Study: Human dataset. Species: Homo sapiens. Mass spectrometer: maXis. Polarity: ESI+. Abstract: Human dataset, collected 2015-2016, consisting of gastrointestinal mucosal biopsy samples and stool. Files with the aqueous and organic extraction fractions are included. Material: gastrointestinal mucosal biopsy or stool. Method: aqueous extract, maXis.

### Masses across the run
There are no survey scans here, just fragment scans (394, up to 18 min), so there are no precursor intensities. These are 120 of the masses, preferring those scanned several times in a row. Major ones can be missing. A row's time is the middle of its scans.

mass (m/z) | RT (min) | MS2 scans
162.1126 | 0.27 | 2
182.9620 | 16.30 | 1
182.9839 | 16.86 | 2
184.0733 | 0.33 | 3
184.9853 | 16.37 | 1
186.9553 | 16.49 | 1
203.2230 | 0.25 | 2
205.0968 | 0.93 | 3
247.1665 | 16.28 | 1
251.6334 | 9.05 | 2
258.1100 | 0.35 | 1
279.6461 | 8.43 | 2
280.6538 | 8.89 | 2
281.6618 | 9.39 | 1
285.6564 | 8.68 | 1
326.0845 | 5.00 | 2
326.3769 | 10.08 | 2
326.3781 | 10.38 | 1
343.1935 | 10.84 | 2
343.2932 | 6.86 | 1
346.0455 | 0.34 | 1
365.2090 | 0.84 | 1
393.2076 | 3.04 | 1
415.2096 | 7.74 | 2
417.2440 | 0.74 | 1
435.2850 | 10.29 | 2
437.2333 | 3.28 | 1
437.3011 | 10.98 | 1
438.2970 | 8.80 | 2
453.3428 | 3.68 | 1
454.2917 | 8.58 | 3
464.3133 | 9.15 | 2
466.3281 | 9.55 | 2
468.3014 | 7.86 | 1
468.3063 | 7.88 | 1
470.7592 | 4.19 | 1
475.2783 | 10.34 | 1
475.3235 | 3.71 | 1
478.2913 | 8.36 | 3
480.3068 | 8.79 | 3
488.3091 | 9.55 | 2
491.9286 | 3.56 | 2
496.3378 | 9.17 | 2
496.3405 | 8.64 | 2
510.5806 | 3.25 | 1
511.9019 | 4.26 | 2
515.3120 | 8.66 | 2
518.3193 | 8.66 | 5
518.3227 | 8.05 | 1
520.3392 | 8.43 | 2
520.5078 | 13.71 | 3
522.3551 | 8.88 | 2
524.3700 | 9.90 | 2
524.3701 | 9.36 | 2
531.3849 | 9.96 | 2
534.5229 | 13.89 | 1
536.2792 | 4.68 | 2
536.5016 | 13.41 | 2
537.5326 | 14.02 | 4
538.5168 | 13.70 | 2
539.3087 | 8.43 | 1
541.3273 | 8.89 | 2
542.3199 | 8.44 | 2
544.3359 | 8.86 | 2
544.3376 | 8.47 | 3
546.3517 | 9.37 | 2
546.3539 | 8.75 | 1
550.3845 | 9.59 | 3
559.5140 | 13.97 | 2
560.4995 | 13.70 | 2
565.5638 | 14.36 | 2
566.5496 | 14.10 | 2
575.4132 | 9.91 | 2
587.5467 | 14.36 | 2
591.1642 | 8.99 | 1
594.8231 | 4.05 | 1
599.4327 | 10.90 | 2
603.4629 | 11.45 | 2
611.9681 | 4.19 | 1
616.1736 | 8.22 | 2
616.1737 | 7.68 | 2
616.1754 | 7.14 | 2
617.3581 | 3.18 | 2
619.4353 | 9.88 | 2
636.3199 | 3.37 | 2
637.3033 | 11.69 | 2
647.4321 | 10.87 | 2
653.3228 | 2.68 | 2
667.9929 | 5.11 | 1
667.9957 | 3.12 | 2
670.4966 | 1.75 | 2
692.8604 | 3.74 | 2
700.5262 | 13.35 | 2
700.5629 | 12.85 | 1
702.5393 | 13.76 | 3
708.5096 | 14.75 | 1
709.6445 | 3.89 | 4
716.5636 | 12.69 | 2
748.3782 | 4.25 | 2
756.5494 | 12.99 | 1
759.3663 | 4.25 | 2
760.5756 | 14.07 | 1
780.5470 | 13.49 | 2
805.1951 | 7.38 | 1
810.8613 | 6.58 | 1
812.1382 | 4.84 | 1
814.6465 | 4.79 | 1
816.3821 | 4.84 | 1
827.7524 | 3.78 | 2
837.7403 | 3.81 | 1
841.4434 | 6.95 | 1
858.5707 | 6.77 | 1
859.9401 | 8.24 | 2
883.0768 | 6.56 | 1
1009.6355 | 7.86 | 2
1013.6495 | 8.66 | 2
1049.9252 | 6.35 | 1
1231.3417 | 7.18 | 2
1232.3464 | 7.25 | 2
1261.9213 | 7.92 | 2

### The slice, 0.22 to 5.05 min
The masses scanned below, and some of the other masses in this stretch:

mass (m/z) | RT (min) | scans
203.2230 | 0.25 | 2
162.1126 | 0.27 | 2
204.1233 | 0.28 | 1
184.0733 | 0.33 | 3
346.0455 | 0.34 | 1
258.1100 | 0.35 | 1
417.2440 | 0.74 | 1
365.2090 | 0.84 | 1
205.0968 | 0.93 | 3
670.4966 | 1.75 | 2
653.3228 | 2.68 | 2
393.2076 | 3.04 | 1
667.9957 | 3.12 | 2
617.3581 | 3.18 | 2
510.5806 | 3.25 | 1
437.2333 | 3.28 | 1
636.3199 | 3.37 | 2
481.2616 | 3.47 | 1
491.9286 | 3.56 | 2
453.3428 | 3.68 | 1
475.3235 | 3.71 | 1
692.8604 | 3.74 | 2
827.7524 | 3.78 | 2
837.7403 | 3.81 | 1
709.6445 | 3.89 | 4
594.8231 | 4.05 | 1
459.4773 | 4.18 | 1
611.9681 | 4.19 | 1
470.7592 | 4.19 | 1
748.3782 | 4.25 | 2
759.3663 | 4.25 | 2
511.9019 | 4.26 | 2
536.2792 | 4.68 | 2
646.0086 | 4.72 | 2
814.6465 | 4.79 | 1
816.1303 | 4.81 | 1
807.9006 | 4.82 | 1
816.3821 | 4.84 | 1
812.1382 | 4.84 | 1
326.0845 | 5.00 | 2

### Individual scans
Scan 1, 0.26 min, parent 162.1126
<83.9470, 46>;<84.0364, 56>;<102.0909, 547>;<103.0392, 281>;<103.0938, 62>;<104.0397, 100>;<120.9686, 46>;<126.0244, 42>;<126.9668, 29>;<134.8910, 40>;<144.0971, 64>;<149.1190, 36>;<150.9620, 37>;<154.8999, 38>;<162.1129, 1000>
C7H16NO3+; most likely C7H16NO3 as [M]+. No structure assigned. This scan alone may not settle the call. Estimated probability 0.74.
Chance of each structure for C7H16NO3 [M]+: 0.12 CC(=O)OC(O)C[N+](C)(C)C (in silico); 0.10 Carnitine, C[N+](C)(C)CC(O)CC(=O)O; 0.06 (2-hydroxy-3-methoxy-3-oxopropyl)-trimethylazanium, COC(=O)C(O)C[N+](C)(C)C; 0.72 none of these
Peak formulas, by exact mass: 102.0909: C5H12NO+; 103.0392: C4H7O3+; 162.1129: C7H16NO3+ precursor

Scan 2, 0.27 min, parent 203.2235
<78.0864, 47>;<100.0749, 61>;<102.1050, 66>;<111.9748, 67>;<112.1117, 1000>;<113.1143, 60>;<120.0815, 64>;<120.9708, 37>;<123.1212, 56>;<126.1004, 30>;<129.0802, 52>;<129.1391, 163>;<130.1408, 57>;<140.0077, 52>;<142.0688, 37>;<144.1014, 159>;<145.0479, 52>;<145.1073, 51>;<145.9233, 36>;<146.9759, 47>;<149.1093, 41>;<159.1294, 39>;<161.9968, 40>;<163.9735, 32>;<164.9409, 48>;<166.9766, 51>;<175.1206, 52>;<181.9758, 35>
Ion formula probably C10H27N4+. This scan alone may not settle the call. Some main peaks are unassigned, so the spectrum may be mixed.

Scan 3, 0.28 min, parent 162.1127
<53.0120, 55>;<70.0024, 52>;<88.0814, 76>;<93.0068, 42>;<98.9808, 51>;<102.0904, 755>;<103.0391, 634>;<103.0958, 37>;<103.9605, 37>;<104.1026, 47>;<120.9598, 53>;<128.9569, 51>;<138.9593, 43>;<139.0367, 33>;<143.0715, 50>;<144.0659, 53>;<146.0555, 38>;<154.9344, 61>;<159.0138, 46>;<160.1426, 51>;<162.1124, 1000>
Composition C7H16NO3+; not identified further. Estimated probability 0.92.
Peak formulas, by exact mass: 102.0904: C5H12NO+; 103.0391: C4H7O3+; 162.1124: C7H16NO3+ precursor

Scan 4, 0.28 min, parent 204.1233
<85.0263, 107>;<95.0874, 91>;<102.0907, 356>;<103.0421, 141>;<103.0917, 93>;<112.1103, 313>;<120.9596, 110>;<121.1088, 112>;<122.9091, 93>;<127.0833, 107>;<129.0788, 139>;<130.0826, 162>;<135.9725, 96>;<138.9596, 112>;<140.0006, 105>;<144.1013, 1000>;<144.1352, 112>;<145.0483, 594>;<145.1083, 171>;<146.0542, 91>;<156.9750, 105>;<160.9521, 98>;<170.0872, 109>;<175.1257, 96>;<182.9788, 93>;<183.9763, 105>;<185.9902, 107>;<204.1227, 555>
Composition C9H18NO4+; not identified further. Estimated probability 0.91. Likely class: Carboxylic acids and derivatives.
Peak formulas, by exact mass: 102.0907: C5H12NO+; 112.1103: C7H14N+; 144.1013: C7H14NO2+; 145.0483: C6H9O4+; 204.1227: C9H18NO4+ precursor

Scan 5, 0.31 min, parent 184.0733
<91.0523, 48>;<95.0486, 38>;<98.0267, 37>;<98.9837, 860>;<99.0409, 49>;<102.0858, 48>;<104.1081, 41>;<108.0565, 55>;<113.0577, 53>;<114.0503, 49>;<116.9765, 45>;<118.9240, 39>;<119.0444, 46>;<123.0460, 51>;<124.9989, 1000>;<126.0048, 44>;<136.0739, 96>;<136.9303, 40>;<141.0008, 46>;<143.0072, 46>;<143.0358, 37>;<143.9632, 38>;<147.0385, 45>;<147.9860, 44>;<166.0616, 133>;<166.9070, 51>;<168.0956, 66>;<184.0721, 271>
Composition C5H15NO4P+; not identified further. This scan alone may not settle the call. Estimated probability 0.96.
Peak formulas, by exact mass: 98.9837: H4O4P+; 124.9989: C2H6O4P+; 166.0616: C5H13NO3P+; 184.0721: C5H15NO4P+ precursor

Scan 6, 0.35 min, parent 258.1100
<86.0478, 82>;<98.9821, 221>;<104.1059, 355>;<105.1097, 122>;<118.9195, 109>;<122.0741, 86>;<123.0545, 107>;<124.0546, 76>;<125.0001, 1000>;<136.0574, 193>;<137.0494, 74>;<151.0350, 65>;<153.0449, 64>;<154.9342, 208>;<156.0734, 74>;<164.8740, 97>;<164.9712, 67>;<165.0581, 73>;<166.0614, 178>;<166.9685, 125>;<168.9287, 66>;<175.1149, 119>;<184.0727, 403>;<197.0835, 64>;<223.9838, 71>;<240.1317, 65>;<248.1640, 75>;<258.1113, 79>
Composition C8H21NO6P+; not identified further. Estimated probability 0.92.
Peak formulas, by exact mass: 104.1059: C5H14NO+; 125.0001: C2H6O4P+; 166.0614: C5H13NO3P+; 184.0727: C5H15NO4P+; 258.1113: C8H21NO6P+ precursor

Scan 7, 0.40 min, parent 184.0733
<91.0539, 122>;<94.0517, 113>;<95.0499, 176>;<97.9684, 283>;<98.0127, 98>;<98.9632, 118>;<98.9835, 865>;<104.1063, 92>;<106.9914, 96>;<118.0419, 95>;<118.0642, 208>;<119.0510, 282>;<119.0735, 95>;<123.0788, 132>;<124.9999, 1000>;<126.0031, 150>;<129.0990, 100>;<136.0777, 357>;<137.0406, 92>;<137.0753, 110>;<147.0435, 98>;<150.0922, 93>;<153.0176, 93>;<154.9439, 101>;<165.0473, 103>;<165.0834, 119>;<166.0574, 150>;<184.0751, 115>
Ion formula probably C5H15NO4P+. Possibly formed in the source.

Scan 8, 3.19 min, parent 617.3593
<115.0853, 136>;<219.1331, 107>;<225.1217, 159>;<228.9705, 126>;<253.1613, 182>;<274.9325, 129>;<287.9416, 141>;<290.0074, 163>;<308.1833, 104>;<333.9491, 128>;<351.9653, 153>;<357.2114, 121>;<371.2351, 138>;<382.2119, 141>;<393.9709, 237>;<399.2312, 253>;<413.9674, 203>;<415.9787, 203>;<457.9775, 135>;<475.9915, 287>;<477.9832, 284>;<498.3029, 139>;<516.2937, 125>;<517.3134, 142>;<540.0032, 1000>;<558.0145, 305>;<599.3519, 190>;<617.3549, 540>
Ion formula probably C26H49N8O9+. This scan alone may not settle the call. Some main peaks are unassigned, so the spectrum may be mixed.

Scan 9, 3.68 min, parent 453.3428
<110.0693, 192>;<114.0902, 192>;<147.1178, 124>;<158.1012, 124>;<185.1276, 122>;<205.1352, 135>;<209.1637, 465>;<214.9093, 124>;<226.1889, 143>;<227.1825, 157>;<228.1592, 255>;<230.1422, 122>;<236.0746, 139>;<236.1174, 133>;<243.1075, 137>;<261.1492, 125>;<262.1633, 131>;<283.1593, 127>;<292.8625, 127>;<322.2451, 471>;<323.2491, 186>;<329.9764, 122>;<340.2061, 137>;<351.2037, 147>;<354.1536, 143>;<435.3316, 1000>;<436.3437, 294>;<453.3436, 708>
Composition C24H45N4O4+; not identified further. This scan alone may not settle the call. Estimated probability 0.94.
Peak formulas, by exact mass: 114.0902: C6H12NO+; 185.1276: C9H17N2O2+; 209.1637: C12H21N2O+; 226.1889: C12H24N3O+; 228.1592: C12H22NO3+; 236.1174: C15H14N3+; 243.1075: C9H15N4O4+; 322.2451: C18H32N3O2+; 435.3316: C24H43N4O3+; 453.3436: C24H45N4O4+ precursor

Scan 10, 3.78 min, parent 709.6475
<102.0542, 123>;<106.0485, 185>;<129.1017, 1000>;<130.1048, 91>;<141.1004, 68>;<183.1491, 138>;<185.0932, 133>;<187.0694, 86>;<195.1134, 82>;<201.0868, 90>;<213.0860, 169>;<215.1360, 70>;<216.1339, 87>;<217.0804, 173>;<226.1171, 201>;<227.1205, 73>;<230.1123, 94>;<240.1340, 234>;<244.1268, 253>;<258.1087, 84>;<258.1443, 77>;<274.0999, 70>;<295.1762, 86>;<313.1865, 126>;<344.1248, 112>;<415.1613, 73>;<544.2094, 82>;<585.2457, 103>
Fragments with one fitting formula: 106.0485 C3H8NO3+, 102.0542 C4H8NO2+.

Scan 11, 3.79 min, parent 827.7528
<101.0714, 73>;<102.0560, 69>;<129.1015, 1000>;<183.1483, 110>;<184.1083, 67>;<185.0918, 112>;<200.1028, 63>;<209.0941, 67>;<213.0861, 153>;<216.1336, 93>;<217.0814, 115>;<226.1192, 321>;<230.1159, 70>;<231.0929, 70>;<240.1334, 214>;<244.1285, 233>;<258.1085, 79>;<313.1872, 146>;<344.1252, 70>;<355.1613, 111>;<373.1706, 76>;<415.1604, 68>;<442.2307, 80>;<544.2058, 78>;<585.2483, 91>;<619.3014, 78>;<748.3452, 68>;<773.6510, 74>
Fragments with one fitting formula: 101.0714 C4H9N2O+.

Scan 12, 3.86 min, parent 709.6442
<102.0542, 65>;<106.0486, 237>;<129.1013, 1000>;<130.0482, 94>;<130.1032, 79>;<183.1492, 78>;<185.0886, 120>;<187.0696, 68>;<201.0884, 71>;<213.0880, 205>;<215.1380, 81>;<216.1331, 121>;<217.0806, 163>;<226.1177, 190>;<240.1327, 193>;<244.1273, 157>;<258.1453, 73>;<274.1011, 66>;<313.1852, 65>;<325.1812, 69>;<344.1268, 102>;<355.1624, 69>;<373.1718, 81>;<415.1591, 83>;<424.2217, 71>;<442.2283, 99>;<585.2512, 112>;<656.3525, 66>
Fragments with one fitting formula: 106.0486 C3H8NO3+, 102.0542 C4H8NO2+.

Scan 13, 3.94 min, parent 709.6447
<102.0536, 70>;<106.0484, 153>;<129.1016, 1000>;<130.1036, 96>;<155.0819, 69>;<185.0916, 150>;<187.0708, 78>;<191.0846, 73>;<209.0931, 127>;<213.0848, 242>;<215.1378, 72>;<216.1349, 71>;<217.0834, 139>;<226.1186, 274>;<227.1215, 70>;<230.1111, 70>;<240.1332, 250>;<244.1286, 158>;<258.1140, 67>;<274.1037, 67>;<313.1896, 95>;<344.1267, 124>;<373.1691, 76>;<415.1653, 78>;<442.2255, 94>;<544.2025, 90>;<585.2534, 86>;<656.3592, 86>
Fragments with one fitting formula: 106.0484 C3H8NO3+, 102.0536 C4H8NO2+. Ranked ion formulas (unconfirmed): C43H85N2O5+ 0.26.

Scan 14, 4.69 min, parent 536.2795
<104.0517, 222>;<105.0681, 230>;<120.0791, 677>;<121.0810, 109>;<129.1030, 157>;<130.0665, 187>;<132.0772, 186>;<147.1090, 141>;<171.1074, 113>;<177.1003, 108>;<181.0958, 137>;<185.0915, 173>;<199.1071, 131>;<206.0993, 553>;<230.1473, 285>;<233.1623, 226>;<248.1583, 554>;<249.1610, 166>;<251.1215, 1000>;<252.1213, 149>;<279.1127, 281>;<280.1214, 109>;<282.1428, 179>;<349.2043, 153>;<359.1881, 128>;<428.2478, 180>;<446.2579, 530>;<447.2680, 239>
Ion formula probably C28H42NO9+. This spectrum alone may not be enough to confirm it.

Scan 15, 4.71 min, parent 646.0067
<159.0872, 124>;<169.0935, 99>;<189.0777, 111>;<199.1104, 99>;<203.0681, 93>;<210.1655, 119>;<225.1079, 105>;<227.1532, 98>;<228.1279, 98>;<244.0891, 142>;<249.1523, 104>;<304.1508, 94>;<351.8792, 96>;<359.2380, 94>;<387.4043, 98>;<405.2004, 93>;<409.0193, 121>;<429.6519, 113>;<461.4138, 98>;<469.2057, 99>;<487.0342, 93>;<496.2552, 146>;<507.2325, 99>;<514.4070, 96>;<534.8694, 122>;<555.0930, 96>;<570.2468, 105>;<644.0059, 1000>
No annotation.

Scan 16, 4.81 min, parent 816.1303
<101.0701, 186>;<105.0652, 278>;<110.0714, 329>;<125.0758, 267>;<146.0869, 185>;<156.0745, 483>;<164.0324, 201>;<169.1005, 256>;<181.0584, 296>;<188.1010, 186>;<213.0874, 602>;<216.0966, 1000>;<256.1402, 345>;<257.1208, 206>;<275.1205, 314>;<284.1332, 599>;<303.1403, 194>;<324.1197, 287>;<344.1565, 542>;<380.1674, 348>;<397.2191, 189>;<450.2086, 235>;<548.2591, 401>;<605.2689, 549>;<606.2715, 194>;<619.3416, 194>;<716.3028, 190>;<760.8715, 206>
Fragments with one fitting formula: 169.1005 C13H13+, 101.0701 C4H9N2O+.

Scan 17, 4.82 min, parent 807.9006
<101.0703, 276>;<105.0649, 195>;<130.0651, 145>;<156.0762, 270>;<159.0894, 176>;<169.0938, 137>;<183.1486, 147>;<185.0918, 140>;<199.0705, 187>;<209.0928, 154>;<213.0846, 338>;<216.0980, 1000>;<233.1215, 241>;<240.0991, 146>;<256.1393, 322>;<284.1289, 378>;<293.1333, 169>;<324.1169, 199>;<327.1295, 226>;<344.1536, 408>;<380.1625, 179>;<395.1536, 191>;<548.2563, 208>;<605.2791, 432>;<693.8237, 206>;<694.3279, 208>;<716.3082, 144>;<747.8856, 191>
Fragments with one fitting formula: 130.0651 C9H8N+, 105.0649 C3H9N2O2+, 101.0703 C4H9N2O+.

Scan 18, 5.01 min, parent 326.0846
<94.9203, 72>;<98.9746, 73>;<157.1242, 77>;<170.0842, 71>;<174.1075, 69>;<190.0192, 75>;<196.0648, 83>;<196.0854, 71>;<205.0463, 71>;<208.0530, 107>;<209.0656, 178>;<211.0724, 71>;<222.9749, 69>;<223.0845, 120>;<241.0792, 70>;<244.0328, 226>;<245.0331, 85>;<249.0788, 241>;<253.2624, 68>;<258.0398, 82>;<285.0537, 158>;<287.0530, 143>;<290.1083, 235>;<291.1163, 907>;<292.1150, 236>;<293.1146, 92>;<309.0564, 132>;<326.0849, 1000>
[M+H]+ of C18H13ClFN3, probably Midazolam, Cc1ncc2n1-c1ccc(Cl)cc1C(c1ccccc1F)=NC2. Estimated probability 0.78. Likely class: Benzodiazepines.
Chance of each structure for C18H13ClFN3 [M+H]+: 0.78 Midazolam, Cc1ncc2n1-c1ccc(Cl)cc1C(c1ccccc1F)=NC2; 0.22 none of these
Peak formulas, by exact mass: 98.9746: C3ClN2+; 196.0854: C12H10N3+; 244.0328: C14H8ClFN+; 290.1083: C18H13FN3+; 309.0564: C18H11ClFN2+; 326.0849: C18H14ClFN3+ precursor

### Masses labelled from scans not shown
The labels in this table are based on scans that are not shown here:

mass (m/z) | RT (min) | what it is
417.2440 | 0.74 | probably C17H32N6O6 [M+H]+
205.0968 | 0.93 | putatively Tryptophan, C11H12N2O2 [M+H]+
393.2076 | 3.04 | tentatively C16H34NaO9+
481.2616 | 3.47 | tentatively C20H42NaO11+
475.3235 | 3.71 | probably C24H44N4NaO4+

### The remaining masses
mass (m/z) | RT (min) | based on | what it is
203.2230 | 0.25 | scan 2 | tentatively C10H27N4+ (the spectrum may be mixed)
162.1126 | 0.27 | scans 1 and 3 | probably C7H16NO3 [M]+
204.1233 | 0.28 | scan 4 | C9H18NO4+
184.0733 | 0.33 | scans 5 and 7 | probably C5H15NO4P+
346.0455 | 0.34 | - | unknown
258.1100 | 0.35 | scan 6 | C8H21NO6P+
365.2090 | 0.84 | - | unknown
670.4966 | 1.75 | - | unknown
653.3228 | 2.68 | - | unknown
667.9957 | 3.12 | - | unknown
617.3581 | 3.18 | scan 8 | tentatively C26H49N8O9+ (the spectrum may be mixed)
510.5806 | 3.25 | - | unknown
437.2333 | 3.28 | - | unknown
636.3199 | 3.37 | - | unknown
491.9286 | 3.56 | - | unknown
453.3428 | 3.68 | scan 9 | probably C24H45N4O4+
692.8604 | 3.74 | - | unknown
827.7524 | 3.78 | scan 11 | unknown
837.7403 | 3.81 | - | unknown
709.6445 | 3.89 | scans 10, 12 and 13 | unknown
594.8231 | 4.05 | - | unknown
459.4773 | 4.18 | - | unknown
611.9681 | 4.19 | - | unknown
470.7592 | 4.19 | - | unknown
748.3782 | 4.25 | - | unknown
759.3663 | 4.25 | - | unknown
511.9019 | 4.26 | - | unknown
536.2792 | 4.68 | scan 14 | tentatively C28H42NO9+
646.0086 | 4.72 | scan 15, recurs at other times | unknown (perhaps background, or a peak's tail)
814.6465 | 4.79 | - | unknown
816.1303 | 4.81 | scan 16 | unknown
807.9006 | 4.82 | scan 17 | unknown
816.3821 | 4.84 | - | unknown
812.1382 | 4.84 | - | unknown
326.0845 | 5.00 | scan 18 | likely Midazolam, C18H13ClFN3 [M+H]+